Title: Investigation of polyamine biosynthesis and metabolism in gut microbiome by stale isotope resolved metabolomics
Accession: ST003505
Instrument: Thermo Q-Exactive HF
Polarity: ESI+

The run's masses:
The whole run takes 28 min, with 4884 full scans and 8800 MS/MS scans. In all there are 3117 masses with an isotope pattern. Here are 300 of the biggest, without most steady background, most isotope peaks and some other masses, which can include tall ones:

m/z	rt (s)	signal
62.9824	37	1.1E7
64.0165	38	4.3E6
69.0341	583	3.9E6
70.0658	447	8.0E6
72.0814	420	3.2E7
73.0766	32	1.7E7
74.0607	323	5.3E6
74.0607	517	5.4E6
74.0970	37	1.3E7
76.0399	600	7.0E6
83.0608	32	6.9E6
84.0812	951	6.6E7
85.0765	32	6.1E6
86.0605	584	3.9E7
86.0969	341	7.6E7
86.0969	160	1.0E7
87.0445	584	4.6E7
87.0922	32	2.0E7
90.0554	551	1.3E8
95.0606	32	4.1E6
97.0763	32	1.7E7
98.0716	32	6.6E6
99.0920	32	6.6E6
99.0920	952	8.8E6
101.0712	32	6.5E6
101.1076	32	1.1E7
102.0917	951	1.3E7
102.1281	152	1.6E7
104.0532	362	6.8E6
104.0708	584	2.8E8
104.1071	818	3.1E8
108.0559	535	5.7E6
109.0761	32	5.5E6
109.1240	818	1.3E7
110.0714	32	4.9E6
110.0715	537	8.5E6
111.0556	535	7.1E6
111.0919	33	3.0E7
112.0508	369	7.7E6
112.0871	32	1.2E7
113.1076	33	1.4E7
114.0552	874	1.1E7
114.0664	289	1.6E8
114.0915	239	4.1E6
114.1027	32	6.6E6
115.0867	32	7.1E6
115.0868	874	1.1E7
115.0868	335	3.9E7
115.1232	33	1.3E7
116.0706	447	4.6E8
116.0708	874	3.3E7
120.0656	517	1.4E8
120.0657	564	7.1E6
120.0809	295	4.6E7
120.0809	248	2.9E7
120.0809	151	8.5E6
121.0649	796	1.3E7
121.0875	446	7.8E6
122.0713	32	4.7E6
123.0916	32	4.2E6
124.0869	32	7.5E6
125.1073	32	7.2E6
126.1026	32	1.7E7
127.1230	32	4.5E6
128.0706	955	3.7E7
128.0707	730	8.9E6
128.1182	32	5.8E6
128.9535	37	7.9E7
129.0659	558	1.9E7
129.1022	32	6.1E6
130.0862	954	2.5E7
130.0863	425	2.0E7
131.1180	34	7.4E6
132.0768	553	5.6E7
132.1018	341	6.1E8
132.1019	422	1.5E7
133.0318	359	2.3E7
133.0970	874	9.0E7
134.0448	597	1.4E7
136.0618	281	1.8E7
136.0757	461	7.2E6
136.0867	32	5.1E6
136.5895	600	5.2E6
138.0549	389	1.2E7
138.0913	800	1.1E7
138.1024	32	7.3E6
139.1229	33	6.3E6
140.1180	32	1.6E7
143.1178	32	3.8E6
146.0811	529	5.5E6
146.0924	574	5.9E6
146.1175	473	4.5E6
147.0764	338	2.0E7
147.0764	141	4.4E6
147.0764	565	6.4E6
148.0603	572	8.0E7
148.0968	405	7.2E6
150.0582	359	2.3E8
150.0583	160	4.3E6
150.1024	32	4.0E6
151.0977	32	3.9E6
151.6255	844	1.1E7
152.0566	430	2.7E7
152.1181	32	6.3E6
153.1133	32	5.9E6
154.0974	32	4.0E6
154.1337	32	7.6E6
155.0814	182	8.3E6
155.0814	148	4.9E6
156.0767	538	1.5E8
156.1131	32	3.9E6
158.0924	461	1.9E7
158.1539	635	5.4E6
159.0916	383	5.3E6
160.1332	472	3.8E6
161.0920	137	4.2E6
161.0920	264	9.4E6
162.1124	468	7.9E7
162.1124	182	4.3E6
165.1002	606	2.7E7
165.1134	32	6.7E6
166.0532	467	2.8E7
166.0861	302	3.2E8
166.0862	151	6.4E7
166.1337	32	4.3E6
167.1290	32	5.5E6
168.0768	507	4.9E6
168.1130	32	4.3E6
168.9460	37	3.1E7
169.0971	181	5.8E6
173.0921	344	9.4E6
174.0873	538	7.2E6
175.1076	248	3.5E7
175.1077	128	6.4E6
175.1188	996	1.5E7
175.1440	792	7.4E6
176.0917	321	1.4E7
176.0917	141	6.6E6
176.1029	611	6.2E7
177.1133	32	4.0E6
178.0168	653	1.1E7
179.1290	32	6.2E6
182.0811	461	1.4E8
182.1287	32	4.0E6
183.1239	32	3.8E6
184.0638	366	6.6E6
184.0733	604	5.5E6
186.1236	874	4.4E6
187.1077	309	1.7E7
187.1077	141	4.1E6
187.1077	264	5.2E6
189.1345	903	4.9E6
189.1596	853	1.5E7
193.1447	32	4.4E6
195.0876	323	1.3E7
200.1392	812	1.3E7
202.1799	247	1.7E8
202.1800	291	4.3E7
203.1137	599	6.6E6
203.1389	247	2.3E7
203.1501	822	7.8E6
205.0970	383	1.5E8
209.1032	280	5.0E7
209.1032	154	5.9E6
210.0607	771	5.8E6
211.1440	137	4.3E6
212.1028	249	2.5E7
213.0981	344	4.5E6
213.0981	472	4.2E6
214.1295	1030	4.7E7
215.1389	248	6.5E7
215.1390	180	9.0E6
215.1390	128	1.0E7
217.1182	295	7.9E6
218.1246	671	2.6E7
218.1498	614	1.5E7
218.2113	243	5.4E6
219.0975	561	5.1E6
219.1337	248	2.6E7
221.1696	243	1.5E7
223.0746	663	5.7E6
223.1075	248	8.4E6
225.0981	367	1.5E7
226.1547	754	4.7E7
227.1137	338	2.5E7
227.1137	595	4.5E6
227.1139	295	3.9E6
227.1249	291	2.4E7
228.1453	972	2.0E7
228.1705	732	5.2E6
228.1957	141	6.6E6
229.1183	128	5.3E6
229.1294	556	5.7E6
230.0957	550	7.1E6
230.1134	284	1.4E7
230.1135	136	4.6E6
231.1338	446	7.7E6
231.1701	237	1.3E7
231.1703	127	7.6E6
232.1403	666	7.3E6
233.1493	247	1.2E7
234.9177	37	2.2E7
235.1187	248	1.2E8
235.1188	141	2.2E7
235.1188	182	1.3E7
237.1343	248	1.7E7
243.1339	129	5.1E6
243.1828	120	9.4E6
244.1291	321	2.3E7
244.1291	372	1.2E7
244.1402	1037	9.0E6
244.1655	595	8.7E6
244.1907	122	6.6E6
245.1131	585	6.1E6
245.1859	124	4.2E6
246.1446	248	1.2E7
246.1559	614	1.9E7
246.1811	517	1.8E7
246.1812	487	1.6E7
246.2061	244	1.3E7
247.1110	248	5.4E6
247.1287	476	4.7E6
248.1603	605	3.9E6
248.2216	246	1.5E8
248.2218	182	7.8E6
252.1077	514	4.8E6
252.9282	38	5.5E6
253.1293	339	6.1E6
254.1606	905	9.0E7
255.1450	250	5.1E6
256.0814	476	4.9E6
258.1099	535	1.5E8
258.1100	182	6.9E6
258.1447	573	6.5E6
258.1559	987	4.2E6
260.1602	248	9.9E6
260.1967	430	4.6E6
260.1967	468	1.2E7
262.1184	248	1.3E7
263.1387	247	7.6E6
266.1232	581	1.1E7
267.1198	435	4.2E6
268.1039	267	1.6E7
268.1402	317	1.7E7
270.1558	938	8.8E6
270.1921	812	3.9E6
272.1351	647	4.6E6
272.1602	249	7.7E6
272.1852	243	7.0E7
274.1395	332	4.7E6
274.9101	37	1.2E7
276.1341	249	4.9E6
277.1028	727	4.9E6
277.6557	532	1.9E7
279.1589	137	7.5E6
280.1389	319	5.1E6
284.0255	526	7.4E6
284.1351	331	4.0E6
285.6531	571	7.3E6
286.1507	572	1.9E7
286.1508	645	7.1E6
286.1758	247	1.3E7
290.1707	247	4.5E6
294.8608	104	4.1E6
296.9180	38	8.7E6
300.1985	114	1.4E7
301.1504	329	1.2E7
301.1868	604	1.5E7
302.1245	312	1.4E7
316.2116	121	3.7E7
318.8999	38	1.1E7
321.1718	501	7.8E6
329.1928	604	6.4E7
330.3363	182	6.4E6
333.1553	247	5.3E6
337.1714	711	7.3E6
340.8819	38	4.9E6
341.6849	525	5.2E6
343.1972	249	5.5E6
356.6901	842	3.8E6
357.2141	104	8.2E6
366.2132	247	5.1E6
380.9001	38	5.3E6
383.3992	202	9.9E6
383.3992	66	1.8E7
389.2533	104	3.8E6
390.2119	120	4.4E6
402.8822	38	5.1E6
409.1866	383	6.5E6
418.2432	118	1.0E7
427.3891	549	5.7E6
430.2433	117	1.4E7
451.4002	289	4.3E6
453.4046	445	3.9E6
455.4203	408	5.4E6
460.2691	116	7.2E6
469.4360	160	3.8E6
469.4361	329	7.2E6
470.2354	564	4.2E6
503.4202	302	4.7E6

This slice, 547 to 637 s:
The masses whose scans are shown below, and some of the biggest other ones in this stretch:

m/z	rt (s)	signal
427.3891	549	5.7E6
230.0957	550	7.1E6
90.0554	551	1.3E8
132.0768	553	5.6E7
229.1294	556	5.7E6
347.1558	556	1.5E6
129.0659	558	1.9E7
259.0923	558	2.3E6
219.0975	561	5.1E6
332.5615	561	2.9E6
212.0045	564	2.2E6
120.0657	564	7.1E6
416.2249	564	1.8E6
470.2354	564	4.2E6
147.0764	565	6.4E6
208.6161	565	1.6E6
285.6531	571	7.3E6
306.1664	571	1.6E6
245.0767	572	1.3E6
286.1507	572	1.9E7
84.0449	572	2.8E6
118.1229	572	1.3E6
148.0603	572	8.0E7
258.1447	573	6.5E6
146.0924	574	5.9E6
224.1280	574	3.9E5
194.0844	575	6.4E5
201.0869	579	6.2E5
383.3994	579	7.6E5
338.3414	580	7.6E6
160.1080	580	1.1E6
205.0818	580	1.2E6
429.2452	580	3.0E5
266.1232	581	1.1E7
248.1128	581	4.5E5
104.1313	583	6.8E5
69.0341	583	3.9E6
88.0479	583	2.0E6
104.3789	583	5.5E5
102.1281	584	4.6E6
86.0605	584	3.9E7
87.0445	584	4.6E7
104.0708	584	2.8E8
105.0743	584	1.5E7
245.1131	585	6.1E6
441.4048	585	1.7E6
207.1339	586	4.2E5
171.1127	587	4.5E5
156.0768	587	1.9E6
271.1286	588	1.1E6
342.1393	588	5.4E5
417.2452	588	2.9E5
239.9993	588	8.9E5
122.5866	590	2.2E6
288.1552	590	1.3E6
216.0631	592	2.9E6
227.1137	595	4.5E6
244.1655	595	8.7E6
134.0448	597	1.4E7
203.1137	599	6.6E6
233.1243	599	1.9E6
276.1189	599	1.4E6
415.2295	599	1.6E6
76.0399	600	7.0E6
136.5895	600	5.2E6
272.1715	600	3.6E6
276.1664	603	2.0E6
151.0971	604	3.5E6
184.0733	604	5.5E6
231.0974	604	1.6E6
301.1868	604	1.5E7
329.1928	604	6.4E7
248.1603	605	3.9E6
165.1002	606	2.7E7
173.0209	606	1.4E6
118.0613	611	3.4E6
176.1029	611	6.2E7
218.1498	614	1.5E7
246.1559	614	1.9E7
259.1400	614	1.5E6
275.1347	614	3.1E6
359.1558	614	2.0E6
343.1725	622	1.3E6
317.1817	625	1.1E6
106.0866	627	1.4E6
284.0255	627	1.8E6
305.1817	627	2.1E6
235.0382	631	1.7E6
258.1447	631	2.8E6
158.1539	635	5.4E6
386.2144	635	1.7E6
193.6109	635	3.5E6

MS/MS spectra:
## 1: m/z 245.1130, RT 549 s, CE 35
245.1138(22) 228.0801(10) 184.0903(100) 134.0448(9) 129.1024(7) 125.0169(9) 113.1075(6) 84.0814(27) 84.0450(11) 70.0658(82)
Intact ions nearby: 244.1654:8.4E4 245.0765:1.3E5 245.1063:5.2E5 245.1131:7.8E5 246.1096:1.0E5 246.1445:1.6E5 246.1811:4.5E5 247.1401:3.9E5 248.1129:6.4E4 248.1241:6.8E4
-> Likely formula C10H16N2O5 ([M+H]+, ion C10H17N2O5+).
Annotated peaks:
m/z 70.0658 C4H8N+
m/z 84.0450 C4H6NO+
m/z 84.0814 C5H10N+
m/z 113.1075 C6H13N2+
m/z 129.1024 C6H13N2O+
m/z 134.0448 C4H8NO4+
m/z 245.1138 C10H17N2O5+ precursor
Candidates for C10H16N2O5 [M+H]+, with the chance of each:
Prolylglutamic acid, O=C(O)CCC(NC(=O)C1CCCN1)C(=O)O 0.49
none of these 0.51

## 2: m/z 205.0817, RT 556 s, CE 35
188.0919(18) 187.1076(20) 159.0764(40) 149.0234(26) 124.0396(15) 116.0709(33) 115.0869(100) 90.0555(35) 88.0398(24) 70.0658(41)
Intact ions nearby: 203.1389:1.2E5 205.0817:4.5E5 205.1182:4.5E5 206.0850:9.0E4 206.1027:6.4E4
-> Likely formula C7H12N2O5 ([M+H]+, ion C7H13N2O5+).
Annotated peaks:
m/z 70.0658 C4H8N+
m/z 88.0398 C3H6NO2+
m/z 90.0555 C3H8NO2+
m/z 115.0869 C5H11N2O+ loss of C2H2O4
m/z 116.0709 C5H10NO2+ loss of C2H3NO3
m/z 124.0396 C6H6NO2+
m/z 159.0764 C6H11N2O3+ loss of CH2O2
Candidates for C7H12N2O5 [M+H]+, with the chance of each:
aspartylalanine, CC(NC(=O)C(N)CC(=O)O)C(=O)O 0.11
beta-aspartyl-alanine, CC(NC(=O)CC(N)C(=O)O)C(=O)O 0.04
none of these 0.85

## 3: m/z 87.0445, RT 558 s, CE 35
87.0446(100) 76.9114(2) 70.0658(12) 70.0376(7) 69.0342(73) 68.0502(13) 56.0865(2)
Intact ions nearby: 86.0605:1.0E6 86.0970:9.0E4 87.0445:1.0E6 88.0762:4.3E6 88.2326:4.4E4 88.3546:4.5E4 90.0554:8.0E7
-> Precursor loses H2O to 69.0342. Fragments with one fitting formula: 69.0342 C4H5O+. Formula: undetermined. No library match.

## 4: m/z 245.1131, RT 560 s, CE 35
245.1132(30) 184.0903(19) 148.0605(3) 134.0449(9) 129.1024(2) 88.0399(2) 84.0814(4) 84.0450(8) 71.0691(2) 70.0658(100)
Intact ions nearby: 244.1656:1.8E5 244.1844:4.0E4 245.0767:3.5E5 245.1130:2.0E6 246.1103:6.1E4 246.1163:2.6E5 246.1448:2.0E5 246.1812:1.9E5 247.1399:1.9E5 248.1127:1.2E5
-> Tentatively Prolylglutamic acid, O=C(O)CCC(NC(=O)C1CCCN1)C(=O)O or a related isomer (C10H16N2O5, [M+H]+).
Annotated peaks:
m/z 70.0658 C4H8N+
m/z 84.0450 C4H6NO+
m/z 84.0814 C5H10N+
m/z 134.0449 C4H8NO4+
m/z 245.1132 C10H17N2O5+ precursor

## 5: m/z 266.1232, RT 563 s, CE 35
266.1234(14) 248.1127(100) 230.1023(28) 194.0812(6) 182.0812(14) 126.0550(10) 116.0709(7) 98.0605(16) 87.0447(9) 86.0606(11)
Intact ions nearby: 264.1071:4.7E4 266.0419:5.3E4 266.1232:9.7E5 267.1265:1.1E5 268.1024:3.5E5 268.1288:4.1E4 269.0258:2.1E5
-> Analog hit: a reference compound | O=CC(NCC(O)C(O)CO)C(O)C(O)C(O)CO | [M+H]+ | delta -18.0106 | -H2O. Ion formula C10H20NO7+. Reads as water lost: an anhydro form, or an in-source dehydration ion of the same compound. Treat the relationship as a lead only.
Annotated peaks:
m/z 86.0606 C4H8NO+
m/z 87.0447 C4H7O2+
m/z 98.0605 C5H8NO+
m/z 116.0709 C5H10NO2+
m/z 126.0550 C6H8NO2+
m/z 182.0812 C9H12NO3+
m/z 194.0812 C10H12NO3+
m/z 230.1023 C10H16NO5+ loss of 2 H2O
m/z 248.1127 C10H18NO6+ loss of H2O
m/z 266.1234 C10H20NO7+ precursor

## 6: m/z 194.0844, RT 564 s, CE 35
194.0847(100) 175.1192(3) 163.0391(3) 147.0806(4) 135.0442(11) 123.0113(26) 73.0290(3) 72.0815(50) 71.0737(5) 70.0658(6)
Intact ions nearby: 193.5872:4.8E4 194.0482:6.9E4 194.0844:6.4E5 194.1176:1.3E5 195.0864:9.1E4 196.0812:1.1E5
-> Tentative composition C7H16NO3S+.
Annotated peaks:
m/z 70.0658 C4H8N+
m/z 72.0815 C4H10N+
m/z 73.0290 C3H5O2+
m/z 123.0113 C3H7O3S+ loss of C4H9N
m/z 194.0847 C7H16NO3S+ precursor

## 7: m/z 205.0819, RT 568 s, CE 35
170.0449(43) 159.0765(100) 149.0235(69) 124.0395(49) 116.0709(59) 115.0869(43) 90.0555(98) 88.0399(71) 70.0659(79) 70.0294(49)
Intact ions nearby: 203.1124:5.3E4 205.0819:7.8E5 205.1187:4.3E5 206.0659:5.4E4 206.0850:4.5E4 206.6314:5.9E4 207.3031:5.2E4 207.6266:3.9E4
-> Likely formula C7H12N2O5 ([M+H]+, ion C7H13N2O5+).
Annotated peaks:
m/z 70.0294 C3H4NO+
m/z 70.0659 C4H8N+
m/z 88.0399 C3H6NO2+
m/z 90.0555 C3H8NO2+
m/z 115.0869 C5H11N2O+ loss of C2H2O4
m/z 116.0709 C5H10NO2+ loss of C2H3NO3
m/z 124.0395 C6H6NO2+
m/z 159.0765 C6H11N2O3+ loss of CH2O2
m/z 170.0449 C7H8NO4+ loss of H2O + NH3
Candidates for C7H12N2O5 [M+H]+, with the chance of each:
aspartylalanine, CC(NC(=O)C(N)CC(=O)O)C(=O)O 0.11
beta-aspartyl-alanine, CC(NC(=O)CC(N)C(=O)O)C(=O)O 0.04
none of these 0.85

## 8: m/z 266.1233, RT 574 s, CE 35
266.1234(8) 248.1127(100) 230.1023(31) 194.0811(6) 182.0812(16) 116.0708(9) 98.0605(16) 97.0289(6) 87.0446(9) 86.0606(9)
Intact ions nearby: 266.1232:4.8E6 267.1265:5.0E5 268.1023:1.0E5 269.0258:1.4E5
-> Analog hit: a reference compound | O=CC(NCC(O)CO)C(O)C(O)C(O)CO | [M+H]+ | delta +12.0000 | +C. That gives C10H19NO7 ([M+H]+). The link is tentative.
Annotated peaks:
m/z 86.0606 C4H8NO+
m/z 97.0289 C5H5O2+
m/z 98.0605 C5H8NO+
m/z 116.0708 C5H10NO2+
m/z 182.0812 C9H12NO3+
m/z 194.0811 C10H12NO3+
m/z 230.1023 C10H16NO5+ loss of 2 H2O
m/z 248.1127 C10H18NO6+ loss of H2O
m/z 266.1234 C10H20NO7+ precursor

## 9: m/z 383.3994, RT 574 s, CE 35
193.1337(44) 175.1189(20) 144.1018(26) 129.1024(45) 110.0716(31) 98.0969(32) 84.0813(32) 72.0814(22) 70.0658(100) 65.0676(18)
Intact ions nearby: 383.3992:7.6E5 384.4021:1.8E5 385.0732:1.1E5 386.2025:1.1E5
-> Ion formula C24H51N2O+; adduct and structure open. This ion alone may not settle the call.
Annotated peaks:
m/z 70.0658 C4H8N+
m/z 72.0814 C4H10N+
m/z 84.0813 C5H10N+
m/z 98.0969 C6H12N+
m/z 129.1024 C6H13N2O+

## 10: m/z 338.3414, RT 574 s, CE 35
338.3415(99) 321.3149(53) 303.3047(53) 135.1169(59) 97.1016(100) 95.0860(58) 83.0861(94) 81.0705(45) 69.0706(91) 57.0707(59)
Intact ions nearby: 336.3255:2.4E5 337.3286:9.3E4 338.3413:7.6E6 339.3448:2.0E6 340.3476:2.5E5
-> Ion formula C22H44NO+; adduct and structure open.
Annotated peaks:
m/z 57.0707 C4H9+
m/z 69.0706 C5H9+
m/z 81.0705 C6H9+
m/z 83.0861 C6H11+
m/z 95.0860 C7H11+
m/z 97.1016 C7H13+
m/z 135.1169 C10H15+
m/z 303.3047 C22H39+ loss of H2O + NH3
m/z 338.3415 C22H44NO+ precursor

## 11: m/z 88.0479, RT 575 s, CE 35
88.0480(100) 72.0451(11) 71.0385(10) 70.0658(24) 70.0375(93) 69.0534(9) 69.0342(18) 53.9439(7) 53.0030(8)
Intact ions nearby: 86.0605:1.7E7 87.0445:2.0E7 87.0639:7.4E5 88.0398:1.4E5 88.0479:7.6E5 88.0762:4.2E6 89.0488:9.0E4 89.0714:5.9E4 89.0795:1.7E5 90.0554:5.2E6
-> Precursor loses H2O to 70.0375. Formula: undetermined. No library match. The spectrum may be mixed.

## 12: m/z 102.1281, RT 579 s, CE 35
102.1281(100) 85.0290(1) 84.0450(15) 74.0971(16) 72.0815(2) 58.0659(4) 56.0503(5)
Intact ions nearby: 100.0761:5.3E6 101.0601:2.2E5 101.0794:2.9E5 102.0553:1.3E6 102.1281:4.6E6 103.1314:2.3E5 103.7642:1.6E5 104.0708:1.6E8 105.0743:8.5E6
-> Likely formula C6H15N ([M+H]+, ion C6H16N+).
Annotated peaks:
m/z 58.0659 C3H8N+ loss of C3H8
m/z 72.0815 C4H10N+ loss of C2H6
m/z 74.0971 C4H12N+ loss of C2H4
m/z 102.1281 C6H16N+ precursor
Candidates for C6H15N [M+H]+, with the chance of each:
Triethylamine, CCN(CC)CC 0.46
none of these 0.54

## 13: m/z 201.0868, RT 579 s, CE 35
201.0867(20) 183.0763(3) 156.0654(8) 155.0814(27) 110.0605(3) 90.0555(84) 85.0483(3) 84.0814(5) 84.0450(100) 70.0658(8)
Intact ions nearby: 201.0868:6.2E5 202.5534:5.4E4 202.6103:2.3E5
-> Ion formula C8H13N2O4+; adduct and structure open. Likely class: Carboxylic acids and derivatives.
Annotated peaks:
m/z 70.0658 C4H8N+
m/z 84.0450 C4H6NO+
m/z 84.0814 C5H10N+
m/z 90.0555 C3H8NO2+
m/z 155.0814 C7H11N2O2+ loss of CH2O2
m/z 156.0654 C7H10NO3+ loss of CH3NO
m/z 201.0867 C8H13N2O4+ precursor

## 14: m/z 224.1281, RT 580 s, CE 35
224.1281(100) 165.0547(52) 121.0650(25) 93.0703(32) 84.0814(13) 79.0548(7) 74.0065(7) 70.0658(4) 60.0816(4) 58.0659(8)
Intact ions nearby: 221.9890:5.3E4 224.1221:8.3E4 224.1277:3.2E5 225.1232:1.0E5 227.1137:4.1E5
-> Ion formula C12H18NO3+; adduct and structure open.
Annotated peaks:
m/z 58.0659 C3H8N+
m/z 60.0816 C3H10N+
m/z 70.0658 C4H8N+
m/z 79.0548 C6H7+
m/z 84.0814 C5H10N+
m/z 93.0703 C7H9+
m/z 121.0650 C8H9O+
m/z 165.0547 C9H9O3+ loss of C3H9N
m/z 224.1281 C12H18NO3+ precursor

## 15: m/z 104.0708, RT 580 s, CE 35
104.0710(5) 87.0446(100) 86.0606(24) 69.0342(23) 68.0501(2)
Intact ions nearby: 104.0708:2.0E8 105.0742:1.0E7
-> Ion formula C4H10NO2+; adduct and structure open.
Annotated peaks:
m/z 69.0342 C4H5O+ loss of H2O + NH3
m/z 86.0606 C4H8NO+ loss of H2O
m/z 87.0446 C4H7O2+ loss of NH3
m/z 104.0710 C4H10NO2+ precursor

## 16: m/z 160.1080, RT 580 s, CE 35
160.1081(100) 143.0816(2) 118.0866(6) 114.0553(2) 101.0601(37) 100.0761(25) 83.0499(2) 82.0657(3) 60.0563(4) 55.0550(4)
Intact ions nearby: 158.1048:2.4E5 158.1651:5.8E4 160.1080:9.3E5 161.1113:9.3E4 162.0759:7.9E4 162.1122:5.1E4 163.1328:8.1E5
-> Likely formula C6H13N3O2 ([M+H]+, ion C6H14N3O2+).
Annotated peaks:
m/z 55.0550 C4H7+
m/z 82.0657 C5H8N+ loss of CH6N2O2
m/z 83.0499 C5H7O+ loss of CH7N3O
m/z 100.0761 C5H10NO+ loss of CH4N2O
m/z 101.0601 C5H9O2+ loss of CH5N3
m/z 114.0553 C5H8NO2+ loss of CH6N2
m/z 118.0866 C5H12NO2+ loss of CH2N2
m/z 143.0816 C6H11N2O2+ loss of NH3
m/z 160.1081 C6H14N3O2+ precursor
Candidates for C6H13N3O2 [M+H]+, with the chance of each:
delta-guanidinovaleric acid, N=C(N)NCCCCC(=O)O 0.31
none of these 0.69

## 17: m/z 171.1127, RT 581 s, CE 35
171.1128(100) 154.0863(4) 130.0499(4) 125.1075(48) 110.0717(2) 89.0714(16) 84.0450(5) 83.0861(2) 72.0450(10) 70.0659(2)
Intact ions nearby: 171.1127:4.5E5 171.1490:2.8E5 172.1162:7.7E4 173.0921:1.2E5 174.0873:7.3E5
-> Likely formula C8H14N2O2 ([M+H]+, ion C8H15N2O2+).
Annotated peaks:
m/z 72.0450 C3H6NO+ loss of C5H9NO
m/z 83.0861 C6H11+ loss of C2H4N2O2
m/z 84.0450 C4H6NO+ loss of C4H9NO
m/z 89.0714 C3H9N2O+ loss of C5H6O
m/z 125.1075 C7H13N2+ loss of CH2O2
m/z 154.0863 C8H12NO2+ loss of NH3
m/z 171.1128 C8H15N2O2+ precursor

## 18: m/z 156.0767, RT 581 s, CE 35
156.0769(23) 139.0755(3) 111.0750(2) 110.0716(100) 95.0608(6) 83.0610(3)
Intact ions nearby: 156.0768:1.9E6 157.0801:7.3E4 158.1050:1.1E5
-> Ion formula C6H10N3O2+; adduct and structure open. Possibly formed in the source.
Annotated peaks:
m/z 95.0608 C5H7N2+ loss of CH3NO2
m/z 110.0716 C5H8N3+ loss of CH2O2
m/z 156.0769 C6H10N3O2+ precursor

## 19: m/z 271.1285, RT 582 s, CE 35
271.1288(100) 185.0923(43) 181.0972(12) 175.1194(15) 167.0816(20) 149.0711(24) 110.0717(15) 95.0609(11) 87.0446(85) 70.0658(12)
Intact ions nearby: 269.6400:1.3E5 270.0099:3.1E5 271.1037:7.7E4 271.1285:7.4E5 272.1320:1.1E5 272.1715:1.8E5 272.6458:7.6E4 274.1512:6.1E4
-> Ion formula C12H19N2O5+; adduct and structure open. This ion alone may not settle the call.
Annotated peaks:
m/z 70.0658 C4H8N+
m/z 87.0446 C4H7O2+
m/z 95.0609 C5H7N2+
m/z 149.0711 C8H9N2O+
m/z 167.0816 C8H11N2O2+
m/z 181.0972 C9H13N2O2+ loss of C3H6O3
m/z 185.0923 C8H13N2O3+ loss of C4H6O2
m/z 271.1288 C12H19N2O5+ precursor

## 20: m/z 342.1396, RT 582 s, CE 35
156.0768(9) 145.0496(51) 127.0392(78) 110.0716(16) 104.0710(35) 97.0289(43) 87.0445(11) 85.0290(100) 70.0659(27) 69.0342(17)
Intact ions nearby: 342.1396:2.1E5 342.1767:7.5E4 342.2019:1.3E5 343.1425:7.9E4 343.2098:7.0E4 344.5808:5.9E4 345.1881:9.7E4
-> Fragments with one fitting formula: 156.0768 C6H10N3O2+, 127.0392 C6H7O3+, 110.0716 C5H8N3+, 104.0710 C4H10NO2+, 97.0289 C5H5O2+, 87.0445 C4H7O2+, 85.0290 C4H5O2+, 69.0342 C4H5O+. Often a marker: 110.0716 (histidine immonium); isomers are possible. Formula: undetermined. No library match.

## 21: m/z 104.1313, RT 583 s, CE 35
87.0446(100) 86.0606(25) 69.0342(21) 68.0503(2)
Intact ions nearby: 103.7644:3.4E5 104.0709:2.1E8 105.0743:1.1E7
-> Formula: undetermined. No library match. The spectrum may be mixed.

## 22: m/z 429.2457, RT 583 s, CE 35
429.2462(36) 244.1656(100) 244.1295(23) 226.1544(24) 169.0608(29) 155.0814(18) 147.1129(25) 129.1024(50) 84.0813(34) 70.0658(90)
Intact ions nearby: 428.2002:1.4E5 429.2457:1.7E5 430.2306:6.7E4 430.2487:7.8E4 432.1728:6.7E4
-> Fragments with one fitting formula: 169.0608 C7H9N2O3+, 155.0814 C7H11N2O2+, 147.1129 C6H15N2O2+, 129.1024 C6H13N2O+, 84.0813 C5H10N+, 70.0658 C4H8N+. Often a marker: 84.0813 (lysine or pipecolate immonium), 70.0658 (proline immonium); isomers are possible. Formula: undetermined. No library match.

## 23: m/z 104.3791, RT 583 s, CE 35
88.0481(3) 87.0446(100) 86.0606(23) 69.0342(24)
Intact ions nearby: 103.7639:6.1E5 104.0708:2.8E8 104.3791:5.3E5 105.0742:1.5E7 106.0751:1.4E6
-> Formula: undetermined. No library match. The spectrum may be mixed.

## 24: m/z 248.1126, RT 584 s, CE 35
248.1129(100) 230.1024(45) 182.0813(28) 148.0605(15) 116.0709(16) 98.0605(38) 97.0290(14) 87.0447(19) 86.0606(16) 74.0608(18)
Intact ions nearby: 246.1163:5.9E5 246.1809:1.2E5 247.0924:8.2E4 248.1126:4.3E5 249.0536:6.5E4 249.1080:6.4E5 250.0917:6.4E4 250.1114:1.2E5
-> Ion formula C10H18NO6+; adduct and structure open.
Annotated peaks:
m/z 74.0608 C3H8NO+
m/z 86.0606 C4H8NO+
m/z 87.0447 C4H7O2+
m/z 97.0290 C5H5O2+
m/z 98.0605 C5H8NO+
m/z 116.0709 C5H10NO2+
m/z 148.0605 C5H10NO4+
m/z 182.0813 C9H12NO3+
m/z 230.1024 C10H16NO5+ loss of H2O
m/z 248.1129 C10H18NO6+ precursor

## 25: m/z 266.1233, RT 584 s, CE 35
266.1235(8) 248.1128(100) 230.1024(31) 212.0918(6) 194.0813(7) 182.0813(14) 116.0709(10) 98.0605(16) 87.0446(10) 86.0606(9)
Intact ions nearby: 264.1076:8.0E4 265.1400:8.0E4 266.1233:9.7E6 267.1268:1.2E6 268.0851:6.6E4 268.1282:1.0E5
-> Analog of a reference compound (O=CC(NCC(O)CO)C(O)C(O)C(O)CO); mass difference +12.0000, +C. That gives C10H19NO7 ([M+H]+). The scaffold is a hypothesis.
Annotated peaks:
m/z 86.0606 C4H8NO+
m/z 98.0605 C5H8NO+
m/z 116.0709 C5H10NO2+
m/z 182.0813 C9H12NO3+
m/z 194.0813 C10H12NO3+
m/z 212.0918 C10H14NO4+ loss of 3 H2O
m/z 230.1024 C10H16NO5+ loss of 2 H2O
m/z 248.1128 C10H18NO6+ loss of H2O
m/z 266.1235 C10H20NO7+ precursor

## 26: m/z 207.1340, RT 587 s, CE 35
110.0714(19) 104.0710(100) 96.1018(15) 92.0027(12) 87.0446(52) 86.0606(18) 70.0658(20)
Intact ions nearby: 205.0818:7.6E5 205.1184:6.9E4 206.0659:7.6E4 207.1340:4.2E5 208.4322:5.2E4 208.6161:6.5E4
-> Appears at about the same time as scan 15, and the two masses fit one molecule, C4H9NO2, as [M+H]+ there and [2M+H]+ here. The ion is then C8H19N2O4+.
Annotated peaks:
m/z 70.0658 C4H8N+
m/z 86.0606 C4H8NO+
m/z 87.0446 C4H7O2+
m/z 104.0710 C4H10NO2+

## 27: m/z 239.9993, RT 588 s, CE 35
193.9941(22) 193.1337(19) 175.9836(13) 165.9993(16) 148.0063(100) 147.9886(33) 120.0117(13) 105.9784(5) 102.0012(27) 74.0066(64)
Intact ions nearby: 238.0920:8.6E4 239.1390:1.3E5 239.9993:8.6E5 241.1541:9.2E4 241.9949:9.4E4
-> Tentative composition C6H10NO5S2+.
Annotated peaks:
m/z 74.0066 C2H4NS+
m/z 102.0012 C3H4NOS+
m/z 105.9784 C2H4NS2+
m/z 120.0117 C3H6NO2S+
m/z 147.9886 C4H6NOS2+ loss of C2H4O4
m/z 148.0063 C4H6NO3S+ loss of C2H4O2S
m/z 165.9993 C4H8NO2S2+ loss of C2H2O3
m/z 175.9836 C5H6NO2S2+ loss of CH2O2 + H2O
m/z 193.9941 C5H8NO3S2+ loss of CH2O2

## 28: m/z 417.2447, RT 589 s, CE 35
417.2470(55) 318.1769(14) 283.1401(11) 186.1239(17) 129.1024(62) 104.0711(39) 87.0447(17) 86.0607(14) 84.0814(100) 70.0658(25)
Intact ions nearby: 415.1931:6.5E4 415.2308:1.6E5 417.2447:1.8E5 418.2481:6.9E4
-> Tentative composition C17H33N6O6+.
Annotated peaks:
m/z 70.0658 C4H8N+
m/z 84.0814 C5H10N+
m/z 86.0607 C4H8NO+
m/z 87.0447 C4H7O2+
m/z 104.0711 C4H10NO2+
m/z 129.1024 C6H13N2O+
m/z 186.1239 C8H16N3O2+
m/z 283.1401 C12H19N4O4+
m/z 417.2470 C17H33N6O6+ precursor

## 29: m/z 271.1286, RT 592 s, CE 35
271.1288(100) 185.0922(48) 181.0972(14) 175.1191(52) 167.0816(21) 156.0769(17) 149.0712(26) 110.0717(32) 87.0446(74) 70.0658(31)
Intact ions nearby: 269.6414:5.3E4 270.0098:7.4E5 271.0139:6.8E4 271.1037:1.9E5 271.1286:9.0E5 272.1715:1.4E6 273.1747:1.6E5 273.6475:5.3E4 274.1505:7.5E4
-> Ion formula C12H19N2O5+; adduct and structure open. This ion alone may not settle the call.
Annotated peaks:
m/z 70.0658 C4H8N+
m/z 87.0446 C4H7O2+
m/z 149.0712 C8H9N2O+
m/z 167.0816 C8H11N2O2+
m/z 181.0972 C9H13N2O2+ loss of C3H6O3
m/z 185.0922 C8H13N2O3+ loss of C4H6O2
m/z 271.1288 C12H19N2O5+ precursor

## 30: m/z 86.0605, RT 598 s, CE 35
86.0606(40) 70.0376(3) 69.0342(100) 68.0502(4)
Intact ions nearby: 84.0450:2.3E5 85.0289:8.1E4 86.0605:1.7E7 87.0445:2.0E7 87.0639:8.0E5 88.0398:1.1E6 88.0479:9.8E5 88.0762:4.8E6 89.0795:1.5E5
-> This mass peaks at the same time as that of scan 15, and the two masses fit one molecule, C4H9NO2, as [M+H]+ there and [M+H-H2O]+ here. The ion is then C4H8NO+.
Annotated peaks:
m/z 68.0502 C4H6N+ loss of H2O
m/z 69.0342 C4H5O+ loss of NH3
m/z 86.0606 C4H8NO+ precursor

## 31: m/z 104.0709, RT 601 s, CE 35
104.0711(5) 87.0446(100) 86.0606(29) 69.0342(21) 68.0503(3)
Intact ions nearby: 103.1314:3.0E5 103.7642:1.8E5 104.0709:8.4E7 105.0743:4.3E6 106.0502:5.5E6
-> Likely formula C4H9NO2 ([M+H]+, ion C4H10NO2+).
Annotated peaks:
m/z 69.0342 C4H5O+ loss of H2O + NH3
m/z 86.0606 C4H8NO+ loss of H2O
m/z 87.0446 C4H7O2+ loss of NH3
m/z 104.0711 C4H10NO2+ precursor
Candidates for C4H9NO2 [M+H]+, with the chance of each:
gamma-Aminobutyric acid, NCCCC(=O)O 0.41
none of these 0.59

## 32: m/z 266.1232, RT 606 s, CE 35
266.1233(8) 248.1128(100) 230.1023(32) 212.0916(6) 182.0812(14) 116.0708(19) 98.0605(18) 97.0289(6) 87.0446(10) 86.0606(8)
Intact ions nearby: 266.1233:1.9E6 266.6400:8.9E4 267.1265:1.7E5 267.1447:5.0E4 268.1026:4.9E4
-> Level 3: related to the [M+H]+ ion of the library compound, O=CC(NCC(O)CO)C(O)C(O)C(O)CO, with +C (+12.0000 Da). That gives C10H19NO7 ([M+H]+). Treat the relationship as a lead only.
Annotated peaks:
m/z 86.0606 C4H8NO+
m/z 97.0289 C5H5O2+
m/z 98.0605 C5H8NO+
m/z 116.0708 C5H10NO2+
m/z 182.0812 C9H12NO3+
m/z 212.0916 C10H14NO4+ loss of 3 H2O
m/z 230.1023 C10H16NO5+ loss of 2 H2O
m/z 248.1128 C10H18NO6+ loss of H2O
m/z 266.1233 C10H20NO7+ precursor

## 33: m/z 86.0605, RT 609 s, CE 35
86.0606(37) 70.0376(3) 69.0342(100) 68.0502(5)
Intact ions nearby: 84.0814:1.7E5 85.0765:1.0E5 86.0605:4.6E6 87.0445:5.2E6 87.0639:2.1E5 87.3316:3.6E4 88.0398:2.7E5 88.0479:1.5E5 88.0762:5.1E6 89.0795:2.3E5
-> Comes out with scan 31, and the two masses fit one molecule, C4H9NO2, as [M+H]+ there and [M+H-H2O]+ here. The ion is then C4H8NO+.
Annotated peaks:
m/z 68.0502 C4H6N+ loss of H2O
m/z 69.0342 C4H5O+ loss of NH3
m/z 86.0606 C4H8NO+ precursor

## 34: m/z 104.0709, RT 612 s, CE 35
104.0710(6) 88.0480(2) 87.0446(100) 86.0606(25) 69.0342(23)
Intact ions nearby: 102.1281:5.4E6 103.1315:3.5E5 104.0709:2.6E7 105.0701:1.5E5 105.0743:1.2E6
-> Ion formula C4H10NO2+; adduct and structure open.
Annotated peaks:
m/z 69.0342 C4H5O+ loss of H2O + NH3
m/z 86.0606 C4H8NO+ loss of H2O
m/z 87.0446 C4H7O2+ loss of NH3
m/z 104.0710 C4H10NO2+ precursor

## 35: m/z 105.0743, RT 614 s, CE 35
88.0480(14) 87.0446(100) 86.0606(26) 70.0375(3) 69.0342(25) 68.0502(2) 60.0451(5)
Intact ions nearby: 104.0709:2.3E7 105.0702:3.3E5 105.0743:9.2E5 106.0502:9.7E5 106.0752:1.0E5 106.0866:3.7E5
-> Tentatively gamma-Aminobutyric acid, NCCCC(=O)O (C4H9NO2, [M+H]+). The selected precursor is its M+1 isotope peak.

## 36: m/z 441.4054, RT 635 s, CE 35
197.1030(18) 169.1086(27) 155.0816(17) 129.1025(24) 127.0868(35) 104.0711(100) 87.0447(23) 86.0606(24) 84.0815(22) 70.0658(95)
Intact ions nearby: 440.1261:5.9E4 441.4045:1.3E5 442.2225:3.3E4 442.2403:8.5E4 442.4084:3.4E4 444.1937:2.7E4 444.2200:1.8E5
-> Tentative composition C26H53N2O3+.
Annotated peaks:
m/z 70.0658 C4H8N+
m/z 84.0815 C5H10N+
m/z 86.0606 C4H8NO+
m/z 87.0447 C4H7O2+
m/z 104.0711 C4H10NO2+
m/z 127.0868 C6H11N2O+
m/z 129.1025 C6H13N2O+
m/z 155.0816 C7H11N2O2+

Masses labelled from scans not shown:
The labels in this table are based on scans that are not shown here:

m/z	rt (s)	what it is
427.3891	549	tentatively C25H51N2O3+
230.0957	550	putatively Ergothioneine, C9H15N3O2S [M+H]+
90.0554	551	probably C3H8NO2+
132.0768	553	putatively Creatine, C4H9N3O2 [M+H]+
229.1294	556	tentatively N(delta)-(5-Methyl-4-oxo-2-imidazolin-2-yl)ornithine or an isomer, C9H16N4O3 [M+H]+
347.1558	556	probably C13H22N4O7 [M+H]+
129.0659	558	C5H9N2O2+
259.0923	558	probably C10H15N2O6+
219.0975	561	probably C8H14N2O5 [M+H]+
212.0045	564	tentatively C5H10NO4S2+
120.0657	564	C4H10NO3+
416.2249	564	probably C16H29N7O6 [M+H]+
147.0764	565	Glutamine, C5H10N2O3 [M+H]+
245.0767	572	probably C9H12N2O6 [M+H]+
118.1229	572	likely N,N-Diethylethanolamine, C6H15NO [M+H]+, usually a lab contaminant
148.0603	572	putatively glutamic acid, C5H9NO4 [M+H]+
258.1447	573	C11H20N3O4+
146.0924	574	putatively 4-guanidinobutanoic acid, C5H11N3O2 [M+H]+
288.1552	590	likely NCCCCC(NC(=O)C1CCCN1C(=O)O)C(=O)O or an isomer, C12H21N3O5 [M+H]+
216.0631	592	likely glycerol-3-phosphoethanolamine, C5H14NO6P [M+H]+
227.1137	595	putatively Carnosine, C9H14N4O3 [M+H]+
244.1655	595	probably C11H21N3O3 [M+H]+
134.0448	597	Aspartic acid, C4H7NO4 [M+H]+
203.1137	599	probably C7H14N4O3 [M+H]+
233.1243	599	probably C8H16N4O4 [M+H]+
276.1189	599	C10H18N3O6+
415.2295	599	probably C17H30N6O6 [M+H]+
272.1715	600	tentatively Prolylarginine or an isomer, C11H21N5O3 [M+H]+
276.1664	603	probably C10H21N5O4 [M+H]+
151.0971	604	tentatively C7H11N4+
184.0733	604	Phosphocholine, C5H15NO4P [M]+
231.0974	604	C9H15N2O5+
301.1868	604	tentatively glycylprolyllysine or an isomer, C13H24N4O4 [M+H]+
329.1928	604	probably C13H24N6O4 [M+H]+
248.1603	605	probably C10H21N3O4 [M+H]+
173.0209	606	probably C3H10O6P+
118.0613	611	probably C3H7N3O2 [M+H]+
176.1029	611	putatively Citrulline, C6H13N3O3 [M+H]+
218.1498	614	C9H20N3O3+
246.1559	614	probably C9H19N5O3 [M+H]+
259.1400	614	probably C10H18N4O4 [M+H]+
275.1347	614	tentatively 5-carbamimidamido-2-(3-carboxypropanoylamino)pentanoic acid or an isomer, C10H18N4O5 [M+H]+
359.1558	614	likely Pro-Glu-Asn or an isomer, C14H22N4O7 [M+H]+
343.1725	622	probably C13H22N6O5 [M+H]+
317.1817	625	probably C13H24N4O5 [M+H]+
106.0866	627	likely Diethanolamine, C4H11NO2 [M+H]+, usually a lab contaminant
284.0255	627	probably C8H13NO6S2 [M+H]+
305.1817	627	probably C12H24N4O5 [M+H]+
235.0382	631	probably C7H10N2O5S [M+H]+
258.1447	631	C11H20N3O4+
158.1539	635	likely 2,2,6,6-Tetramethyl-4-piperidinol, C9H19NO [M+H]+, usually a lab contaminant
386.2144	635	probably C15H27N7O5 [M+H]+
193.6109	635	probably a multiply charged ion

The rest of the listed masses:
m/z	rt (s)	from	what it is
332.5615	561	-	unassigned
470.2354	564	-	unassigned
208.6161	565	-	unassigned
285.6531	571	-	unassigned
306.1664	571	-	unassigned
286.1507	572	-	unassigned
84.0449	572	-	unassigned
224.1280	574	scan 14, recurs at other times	C12H18NO3+ (perhaps background, or a peak's tail)
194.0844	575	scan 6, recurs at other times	tentatively C7H16NO3S+ (perhaps background, or a peak's tail)
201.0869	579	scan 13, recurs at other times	C8H13N2O4+ (perhaps background, or a peak's tail)
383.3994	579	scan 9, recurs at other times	probably C24H51N2O+ (perhaps background, or a peak's tail)
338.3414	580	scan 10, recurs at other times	C22H44NO+ (perhaps background, or a peak's tail)
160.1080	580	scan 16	probably C6H13N3O2 [M+H]+
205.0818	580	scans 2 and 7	probably C7H12N2O5 [M+H]+
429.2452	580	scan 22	unassigned
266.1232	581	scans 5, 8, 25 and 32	probably C10H19NO7 [M+H]+
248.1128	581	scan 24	C10H18NO6+
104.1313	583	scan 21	unassigned
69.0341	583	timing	probably an in-source fragment of the molecule that gives 104.0708 (C4H9NO2)
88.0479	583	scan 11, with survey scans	probably an isotope peak of 87.0445
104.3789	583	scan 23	unassigned
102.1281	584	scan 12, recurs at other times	probably C6H15N [M+H]+ (perhaps background, or a peak's tail)
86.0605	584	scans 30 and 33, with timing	probably [M+H-H2O]+ of the molecule that gives 104.0708 (C4H9NO2)
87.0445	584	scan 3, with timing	probably [M+H-NH3]+ of the molecule that gives 104.0708 (C4H9NO2)
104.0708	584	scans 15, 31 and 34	probably C4H9NO2 [M+H]+
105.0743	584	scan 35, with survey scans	probably an isotope peak of 104.0708
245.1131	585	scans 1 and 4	tentatively Prolylglutamic acid or an isomer, C10H16N2O5 [M+H]+
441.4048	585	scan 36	tentatively C26H53N2O3+
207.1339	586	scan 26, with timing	probably [2M+H]+ of the molecule that gives 104.0708 (C4H9NO2)
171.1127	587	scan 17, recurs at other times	probably C8H14N2O2 [M+H]+ (perhaps background, or a peak's tail)
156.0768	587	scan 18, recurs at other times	C6H10N3O2+ (perhaps background, or a peak's tail)
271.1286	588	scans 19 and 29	probably C12H19N2O5+
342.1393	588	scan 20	unassigned
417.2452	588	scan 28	tentatively C17H33N6O6+
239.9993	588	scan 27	tentatively C6H10NO5S2+
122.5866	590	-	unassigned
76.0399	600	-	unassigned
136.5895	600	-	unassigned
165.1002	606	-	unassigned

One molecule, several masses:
- At 584 s, 5 masses probably come from one molecule, C4H9NO2: 104.0708 [M+H]+, 86.0605 [M+H-H2O]+, 207.1339 [2M+H]+, 87.0445 [M+H-NH3]+ and 69.0341 fragment.